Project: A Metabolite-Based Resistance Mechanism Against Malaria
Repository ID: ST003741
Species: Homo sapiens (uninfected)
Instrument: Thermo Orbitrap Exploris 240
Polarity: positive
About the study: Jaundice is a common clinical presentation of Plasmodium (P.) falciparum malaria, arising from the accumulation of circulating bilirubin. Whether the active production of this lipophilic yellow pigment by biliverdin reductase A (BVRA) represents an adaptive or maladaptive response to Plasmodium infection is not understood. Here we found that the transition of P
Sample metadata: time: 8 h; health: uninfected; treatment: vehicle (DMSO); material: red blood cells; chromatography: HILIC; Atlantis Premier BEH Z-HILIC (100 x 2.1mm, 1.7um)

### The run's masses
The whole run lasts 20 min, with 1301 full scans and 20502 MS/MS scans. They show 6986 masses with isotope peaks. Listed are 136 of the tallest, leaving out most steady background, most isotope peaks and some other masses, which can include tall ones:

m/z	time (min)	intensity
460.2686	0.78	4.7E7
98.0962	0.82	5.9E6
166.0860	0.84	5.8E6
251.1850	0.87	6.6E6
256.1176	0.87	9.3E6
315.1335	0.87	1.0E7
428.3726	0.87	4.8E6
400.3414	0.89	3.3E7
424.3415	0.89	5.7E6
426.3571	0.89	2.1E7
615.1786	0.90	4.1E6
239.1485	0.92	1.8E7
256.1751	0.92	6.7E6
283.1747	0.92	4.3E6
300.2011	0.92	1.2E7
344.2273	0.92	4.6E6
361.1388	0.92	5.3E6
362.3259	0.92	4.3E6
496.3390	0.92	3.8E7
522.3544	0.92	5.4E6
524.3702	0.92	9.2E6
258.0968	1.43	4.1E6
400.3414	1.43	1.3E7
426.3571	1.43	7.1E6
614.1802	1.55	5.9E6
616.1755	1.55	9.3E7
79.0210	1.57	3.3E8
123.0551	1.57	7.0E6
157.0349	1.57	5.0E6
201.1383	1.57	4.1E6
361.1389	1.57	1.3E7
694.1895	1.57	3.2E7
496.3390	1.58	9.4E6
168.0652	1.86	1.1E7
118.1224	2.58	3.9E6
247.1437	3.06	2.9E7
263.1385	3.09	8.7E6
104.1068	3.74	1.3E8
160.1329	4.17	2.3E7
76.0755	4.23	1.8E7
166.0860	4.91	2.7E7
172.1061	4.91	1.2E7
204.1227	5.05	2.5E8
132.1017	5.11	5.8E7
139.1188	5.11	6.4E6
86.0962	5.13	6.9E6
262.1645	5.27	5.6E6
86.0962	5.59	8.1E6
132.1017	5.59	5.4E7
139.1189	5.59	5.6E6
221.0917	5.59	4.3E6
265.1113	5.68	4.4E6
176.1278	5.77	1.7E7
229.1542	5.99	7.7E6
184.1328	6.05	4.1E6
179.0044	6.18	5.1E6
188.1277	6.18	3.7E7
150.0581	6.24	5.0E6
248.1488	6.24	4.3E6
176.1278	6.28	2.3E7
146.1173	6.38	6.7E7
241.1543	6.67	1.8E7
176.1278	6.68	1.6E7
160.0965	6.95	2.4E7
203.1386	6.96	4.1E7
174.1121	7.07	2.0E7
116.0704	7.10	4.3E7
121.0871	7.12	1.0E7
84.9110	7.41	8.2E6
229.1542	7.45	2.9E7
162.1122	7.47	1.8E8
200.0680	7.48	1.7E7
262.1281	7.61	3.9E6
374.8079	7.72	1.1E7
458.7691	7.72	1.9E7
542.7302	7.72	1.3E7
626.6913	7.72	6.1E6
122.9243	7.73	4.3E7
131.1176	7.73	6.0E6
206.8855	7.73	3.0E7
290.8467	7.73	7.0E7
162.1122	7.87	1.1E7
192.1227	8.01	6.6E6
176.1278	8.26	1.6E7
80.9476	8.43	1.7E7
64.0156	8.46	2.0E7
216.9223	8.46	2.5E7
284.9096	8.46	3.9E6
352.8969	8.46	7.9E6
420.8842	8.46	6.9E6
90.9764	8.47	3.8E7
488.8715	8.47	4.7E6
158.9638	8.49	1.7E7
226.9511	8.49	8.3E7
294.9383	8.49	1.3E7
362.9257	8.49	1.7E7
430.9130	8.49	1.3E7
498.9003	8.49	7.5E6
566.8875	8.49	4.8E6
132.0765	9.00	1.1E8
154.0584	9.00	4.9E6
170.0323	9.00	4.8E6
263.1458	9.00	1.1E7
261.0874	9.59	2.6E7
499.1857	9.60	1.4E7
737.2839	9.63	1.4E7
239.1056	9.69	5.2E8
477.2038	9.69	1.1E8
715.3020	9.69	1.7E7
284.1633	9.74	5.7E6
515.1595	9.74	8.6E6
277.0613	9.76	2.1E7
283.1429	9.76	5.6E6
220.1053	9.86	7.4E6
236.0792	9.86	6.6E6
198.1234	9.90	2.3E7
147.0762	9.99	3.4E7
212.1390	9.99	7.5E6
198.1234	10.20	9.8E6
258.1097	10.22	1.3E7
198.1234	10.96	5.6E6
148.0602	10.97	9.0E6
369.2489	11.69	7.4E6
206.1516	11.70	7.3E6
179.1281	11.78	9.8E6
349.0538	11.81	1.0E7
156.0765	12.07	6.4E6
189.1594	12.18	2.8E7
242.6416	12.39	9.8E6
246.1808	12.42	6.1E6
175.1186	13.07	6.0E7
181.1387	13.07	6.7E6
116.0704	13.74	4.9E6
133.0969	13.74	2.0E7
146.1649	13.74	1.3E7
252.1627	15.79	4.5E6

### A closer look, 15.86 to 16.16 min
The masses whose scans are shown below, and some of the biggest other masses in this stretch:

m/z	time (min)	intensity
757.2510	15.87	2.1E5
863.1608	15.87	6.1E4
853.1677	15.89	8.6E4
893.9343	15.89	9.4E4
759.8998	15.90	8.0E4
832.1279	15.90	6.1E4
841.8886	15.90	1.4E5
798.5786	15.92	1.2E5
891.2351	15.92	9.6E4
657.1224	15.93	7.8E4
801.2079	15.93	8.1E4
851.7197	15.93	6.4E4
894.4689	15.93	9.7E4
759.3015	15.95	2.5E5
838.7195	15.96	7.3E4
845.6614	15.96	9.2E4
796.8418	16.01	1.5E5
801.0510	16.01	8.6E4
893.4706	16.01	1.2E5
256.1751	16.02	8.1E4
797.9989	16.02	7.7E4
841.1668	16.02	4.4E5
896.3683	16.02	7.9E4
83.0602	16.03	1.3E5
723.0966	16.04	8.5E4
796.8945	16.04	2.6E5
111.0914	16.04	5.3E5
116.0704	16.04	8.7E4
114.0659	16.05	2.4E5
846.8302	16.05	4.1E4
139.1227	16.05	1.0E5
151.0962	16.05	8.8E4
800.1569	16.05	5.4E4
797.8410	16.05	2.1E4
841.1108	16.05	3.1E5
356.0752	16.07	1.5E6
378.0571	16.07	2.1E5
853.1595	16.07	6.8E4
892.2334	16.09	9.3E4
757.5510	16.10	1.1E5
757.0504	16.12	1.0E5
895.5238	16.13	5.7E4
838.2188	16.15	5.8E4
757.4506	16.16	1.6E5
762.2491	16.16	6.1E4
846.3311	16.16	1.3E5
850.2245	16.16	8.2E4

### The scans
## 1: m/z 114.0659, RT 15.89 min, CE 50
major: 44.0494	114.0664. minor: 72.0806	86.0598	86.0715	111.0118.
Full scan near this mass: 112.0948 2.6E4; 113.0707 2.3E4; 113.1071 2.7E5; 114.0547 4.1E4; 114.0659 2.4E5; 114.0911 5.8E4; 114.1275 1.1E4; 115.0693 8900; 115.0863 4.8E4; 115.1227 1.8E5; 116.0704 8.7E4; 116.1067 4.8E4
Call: Likely Creatinine, CN1CC(=O)NC1=N (C4H7N3O, [M+H]+). Estimated probability 0.87. Likely class: Carboxylic acids and derivatives.
Peak formulas, by exact mass:
- 114.0664 C4H8N3O+ (precursor)
- 86.0715 C3H8N3+ (CO lost)
- 44.0494 C2H6N+ (C2H2N2O lost)
Ranked candidates for C4H7N3O [M+H]+:
- Creatinine, CN1CC(=O)NC1=N: 0.87
- other: 0.13

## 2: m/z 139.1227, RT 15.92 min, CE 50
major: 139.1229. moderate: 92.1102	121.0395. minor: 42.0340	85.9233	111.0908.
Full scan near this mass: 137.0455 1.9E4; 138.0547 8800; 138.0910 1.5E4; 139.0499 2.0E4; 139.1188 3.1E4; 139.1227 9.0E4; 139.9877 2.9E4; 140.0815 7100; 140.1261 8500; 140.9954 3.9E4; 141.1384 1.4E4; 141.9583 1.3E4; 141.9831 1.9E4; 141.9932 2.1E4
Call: Tentative composition C8H15N2+.

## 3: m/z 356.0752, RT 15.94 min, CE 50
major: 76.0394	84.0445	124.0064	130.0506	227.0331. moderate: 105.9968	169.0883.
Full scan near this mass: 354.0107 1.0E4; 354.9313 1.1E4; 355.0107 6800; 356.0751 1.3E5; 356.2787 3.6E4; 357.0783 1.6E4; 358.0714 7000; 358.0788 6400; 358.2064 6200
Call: Likely Glutathionesulfonic acid, NC(CCC(=O)NC(CS(=O)(=O)O)C(=O)NCC(=O)O)C(=O)O or a close isomer (C10H17N3O9S, [M+H]+). Estimated probability 0.74. Likely class: Carboxylic acids and derivatives.
Peak formulas, by exact mass:
- 227.0331 C5H11N2O6S+ (C5H7NO3 lost)
- 130.0506 C5H8NO3+
- 124.0064 C2H6NO3S+
- 84.0445 C4H6NO+
- 76.0394 C2H6NO2+

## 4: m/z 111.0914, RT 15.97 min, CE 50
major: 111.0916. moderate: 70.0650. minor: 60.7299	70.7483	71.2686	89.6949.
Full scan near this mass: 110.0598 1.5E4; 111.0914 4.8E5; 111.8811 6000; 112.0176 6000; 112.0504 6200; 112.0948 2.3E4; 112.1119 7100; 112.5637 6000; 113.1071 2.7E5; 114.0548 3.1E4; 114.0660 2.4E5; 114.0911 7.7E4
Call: Ion formula C6H11N2+; adduct and structure open. This scan alone may not settle the call. Estimated probability 0.97.
Peak formulas, by exact mass:
- 111.0916 C6H11N2+ (precursor)
- 70.0650 C4H8N+ (C2H3N lost)

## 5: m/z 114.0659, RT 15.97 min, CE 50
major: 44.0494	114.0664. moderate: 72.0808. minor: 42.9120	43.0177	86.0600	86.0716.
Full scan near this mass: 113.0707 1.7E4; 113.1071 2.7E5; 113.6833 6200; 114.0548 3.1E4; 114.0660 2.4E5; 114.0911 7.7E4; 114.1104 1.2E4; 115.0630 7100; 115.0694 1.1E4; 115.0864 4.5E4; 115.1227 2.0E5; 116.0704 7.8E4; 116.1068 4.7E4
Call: Likely Creatinine, CN1CC(=O)NC1=N (C4H7N3O, [M+H]+). Estimated probability 0.87. Likely class: Carboxylic acids and derivatives.
Peak formulas, by exact mass:
- 114.0664 C4H8N3O+ (precursor)
- 86.0716 C3H8N3+ (CO lost)
- 44.0494 C2H6N+ (C2H2N2O lost)
- 43.0177 C2H3O+ (C2H5N3 lost)
Ranked candidates for C4H7N3O [M+H]+:
- Creatinine, CN1CC(=O)NC1=N: 0.87
- other: 0.13

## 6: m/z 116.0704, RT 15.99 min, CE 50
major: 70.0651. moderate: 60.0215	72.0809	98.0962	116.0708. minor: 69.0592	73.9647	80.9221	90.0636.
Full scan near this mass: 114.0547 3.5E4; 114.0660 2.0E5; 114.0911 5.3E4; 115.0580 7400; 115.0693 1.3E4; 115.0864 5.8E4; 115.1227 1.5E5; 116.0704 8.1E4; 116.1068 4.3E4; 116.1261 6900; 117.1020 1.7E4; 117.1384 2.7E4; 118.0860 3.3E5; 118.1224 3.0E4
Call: Ion formula C5H10NO2+; adduct and structure open. This scan alone may not settle the call. Estimated probability 0.98.
Peak formulas, by exact mass:
- 116.0708 C5H10NO2+ (precursor)
- 72.0809 C4H10N+ (CO2 lost)
- 70.0651 C4H8N+ (CH2O2 lost)
Ranked candidates for C5H9NO2 [M+H]+:
- Proline, O=C(O)C1CCCN1: 0.23
- Allylglycine, C=CCC(N)C(=O)O: 0.03
- 3-amino-4,4-dimethyloxetan-2-one, CC1(C)OC(=O)C1N: 0.03
- other: 0.71

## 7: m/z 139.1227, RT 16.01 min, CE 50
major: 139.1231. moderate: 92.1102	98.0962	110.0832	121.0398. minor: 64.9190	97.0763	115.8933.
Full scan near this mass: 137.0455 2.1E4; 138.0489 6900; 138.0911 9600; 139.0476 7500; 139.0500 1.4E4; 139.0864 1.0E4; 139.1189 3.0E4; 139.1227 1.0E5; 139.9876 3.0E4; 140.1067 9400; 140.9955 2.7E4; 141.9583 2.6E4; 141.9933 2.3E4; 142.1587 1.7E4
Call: Tentative composition C8H15N2+.

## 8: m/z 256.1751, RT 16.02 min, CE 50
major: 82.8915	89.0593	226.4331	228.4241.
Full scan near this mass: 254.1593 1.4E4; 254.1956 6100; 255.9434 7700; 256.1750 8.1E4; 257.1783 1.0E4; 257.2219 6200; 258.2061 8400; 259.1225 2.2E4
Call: Tentative composition C10H26NO6+. This ion alone may not settle the call. Much of the strong signal is not assigned to this ion.

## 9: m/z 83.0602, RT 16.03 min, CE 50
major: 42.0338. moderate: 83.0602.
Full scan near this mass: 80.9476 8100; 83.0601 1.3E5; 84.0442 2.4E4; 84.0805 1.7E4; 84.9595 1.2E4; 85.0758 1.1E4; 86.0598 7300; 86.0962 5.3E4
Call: Ion formula C4H7N2+; adduct and structure open. This scan alone may not settle the call. Estimated probability 0.92.
Peak formulas, by exact mass:
- 83.0602 C4H7N2+ (precursor)
- 42.0338 C2H4N+ (C2H3N lost)

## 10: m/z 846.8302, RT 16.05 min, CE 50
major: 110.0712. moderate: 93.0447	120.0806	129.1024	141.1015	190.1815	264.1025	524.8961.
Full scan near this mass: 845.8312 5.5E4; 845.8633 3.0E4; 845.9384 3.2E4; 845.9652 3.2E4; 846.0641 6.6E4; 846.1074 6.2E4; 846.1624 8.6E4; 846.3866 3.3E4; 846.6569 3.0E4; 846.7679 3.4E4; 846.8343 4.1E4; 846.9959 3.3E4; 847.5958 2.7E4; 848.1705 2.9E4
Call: Formula: undetermined. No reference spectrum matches. The spectrum may be mixed.

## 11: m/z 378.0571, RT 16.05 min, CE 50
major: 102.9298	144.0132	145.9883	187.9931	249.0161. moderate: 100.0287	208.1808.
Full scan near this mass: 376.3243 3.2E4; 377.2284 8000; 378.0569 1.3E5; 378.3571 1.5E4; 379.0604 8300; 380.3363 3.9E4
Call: Appears at about the same time as scan 3, and the two masses fit one molecule, C10H17N3O9S, as [M+H]+ there and [M+Na]+ here. Tentatively Glutathionesulfonic acid, NC(CCC(=O)NC(CS(=O)(=O)O)C(=O)NCC(=O)O)C(=O)O or a related isomer (C10H17N3O9S, [M+Na]+). Estimated probability 0.61.
Peak formulas, by exact mass:
- 187.9931 C4H2N3O6+
- 145.9883 C2H5NNaO3S+

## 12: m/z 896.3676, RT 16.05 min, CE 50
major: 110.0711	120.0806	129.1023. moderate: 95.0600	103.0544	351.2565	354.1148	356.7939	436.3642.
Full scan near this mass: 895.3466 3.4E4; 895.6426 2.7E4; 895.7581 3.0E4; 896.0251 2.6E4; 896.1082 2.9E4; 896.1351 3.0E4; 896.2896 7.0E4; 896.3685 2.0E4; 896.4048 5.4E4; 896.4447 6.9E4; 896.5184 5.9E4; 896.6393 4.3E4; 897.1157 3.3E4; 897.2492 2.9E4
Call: Formula: undetermined. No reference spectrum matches. The spectrum may be mixed.

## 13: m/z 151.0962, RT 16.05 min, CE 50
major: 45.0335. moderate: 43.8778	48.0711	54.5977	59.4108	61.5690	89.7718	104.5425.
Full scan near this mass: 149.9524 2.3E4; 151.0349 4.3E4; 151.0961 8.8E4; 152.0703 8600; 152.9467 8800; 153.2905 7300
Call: Ion formula C6H15O4+; adduct and structure open. This scan alone may not settle the call. Much of the strong signal is not assigned to this ion.

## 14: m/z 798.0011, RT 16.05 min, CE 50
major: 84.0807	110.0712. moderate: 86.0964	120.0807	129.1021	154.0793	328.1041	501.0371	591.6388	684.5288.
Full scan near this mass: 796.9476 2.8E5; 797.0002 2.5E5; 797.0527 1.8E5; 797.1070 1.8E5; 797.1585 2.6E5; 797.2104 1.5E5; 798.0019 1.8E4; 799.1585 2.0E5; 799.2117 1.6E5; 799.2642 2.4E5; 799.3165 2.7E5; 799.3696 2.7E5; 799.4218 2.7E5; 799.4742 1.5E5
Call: Formula: undetermined. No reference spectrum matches. The spectrum may be mixed.

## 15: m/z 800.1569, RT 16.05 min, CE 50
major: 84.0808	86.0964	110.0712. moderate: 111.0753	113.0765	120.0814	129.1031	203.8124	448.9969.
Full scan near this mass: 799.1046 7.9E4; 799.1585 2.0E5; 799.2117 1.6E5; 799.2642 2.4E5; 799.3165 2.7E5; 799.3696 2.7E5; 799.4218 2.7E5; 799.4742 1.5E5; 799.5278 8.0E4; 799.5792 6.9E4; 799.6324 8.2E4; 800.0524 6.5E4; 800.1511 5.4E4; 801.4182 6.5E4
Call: Formula: undetermined. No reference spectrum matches. The spectrum may be mixed.

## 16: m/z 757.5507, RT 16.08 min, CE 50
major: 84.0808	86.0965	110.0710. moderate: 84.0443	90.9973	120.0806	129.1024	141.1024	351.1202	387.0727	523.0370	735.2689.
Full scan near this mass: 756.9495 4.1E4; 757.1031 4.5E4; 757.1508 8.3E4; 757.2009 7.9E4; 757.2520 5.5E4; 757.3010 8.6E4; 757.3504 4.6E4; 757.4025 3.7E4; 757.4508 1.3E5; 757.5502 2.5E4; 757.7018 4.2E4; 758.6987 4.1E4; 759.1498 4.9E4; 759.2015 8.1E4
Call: Formula: undetermined. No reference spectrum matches. The spectrum may be mixed.

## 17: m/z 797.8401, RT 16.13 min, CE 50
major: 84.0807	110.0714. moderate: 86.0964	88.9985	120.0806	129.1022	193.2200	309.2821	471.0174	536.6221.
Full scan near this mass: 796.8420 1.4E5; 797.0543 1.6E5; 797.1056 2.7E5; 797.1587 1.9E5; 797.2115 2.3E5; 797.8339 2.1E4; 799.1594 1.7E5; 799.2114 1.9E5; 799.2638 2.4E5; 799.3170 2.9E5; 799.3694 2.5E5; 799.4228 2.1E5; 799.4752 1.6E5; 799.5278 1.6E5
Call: Formula: undetermined. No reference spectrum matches. The spectrum may be mixed.

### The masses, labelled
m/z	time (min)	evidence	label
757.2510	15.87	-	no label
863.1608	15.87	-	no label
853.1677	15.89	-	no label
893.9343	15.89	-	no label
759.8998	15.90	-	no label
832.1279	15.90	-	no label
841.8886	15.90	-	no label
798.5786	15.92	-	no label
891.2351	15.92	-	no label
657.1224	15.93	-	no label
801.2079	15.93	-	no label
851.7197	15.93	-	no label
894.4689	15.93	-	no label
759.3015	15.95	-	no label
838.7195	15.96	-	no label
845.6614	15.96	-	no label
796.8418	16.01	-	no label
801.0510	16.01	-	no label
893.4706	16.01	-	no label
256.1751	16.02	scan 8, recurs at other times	tentatively C10H26NO6+ (the spectrum may be mixed) (perhaps background, or a peak's tail)
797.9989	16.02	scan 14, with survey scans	probably an isotope peak of 797.0008
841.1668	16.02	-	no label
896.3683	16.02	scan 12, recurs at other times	no label (perhaps background, or a peak's tail)
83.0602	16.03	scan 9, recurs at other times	probably C4H7N2+ (perhaps background, or a peak's tail)
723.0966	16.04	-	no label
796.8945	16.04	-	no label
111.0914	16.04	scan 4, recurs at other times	probably C6H11N2+ (perhaps background, or a peak's tail)
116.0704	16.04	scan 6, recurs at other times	probably C5H10NO2+ (perhaps background, or a peak's tail)
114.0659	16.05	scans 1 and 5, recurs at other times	likely Creatinine, C4H7N3O [M+H]+ (perhaps background, or a peak's tail)
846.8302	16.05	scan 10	no label
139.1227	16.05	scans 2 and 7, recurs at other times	tentatively C8H15N2+ (perhaps background, or a peak's tail)
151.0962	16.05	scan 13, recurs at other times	probably C6H15O4+ (the spectrum may be mixed) (perhaps background, or a peak's tail)
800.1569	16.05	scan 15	no label
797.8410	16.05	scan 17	no label
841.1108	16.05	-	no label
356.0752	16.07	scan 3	likely Glutathionesulfonic acid or an isomer, C10H17N3O9S [M+H]+
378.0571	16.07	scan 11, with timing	probably [M+Na]+ of the molecule that gives 356.0752 (likely Glutathionesulfonic acid or an isomer)
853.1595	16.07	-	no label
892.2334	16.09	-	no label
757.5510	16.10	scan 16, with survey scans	probably an isotope peak of 757.0504
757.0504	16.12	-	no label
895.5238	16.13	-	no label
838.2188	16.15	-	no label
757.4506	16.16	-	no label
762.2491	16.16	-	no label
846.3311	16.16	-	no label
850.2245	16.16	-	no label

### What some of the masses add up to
- At 16.07 min, 2 masses probably come from one molecule, likely Glutathionesulfonic acid or an isomer (C10H17N3O9S): 356.0752 [M+H]+ and 378.0571 [M+Na]+.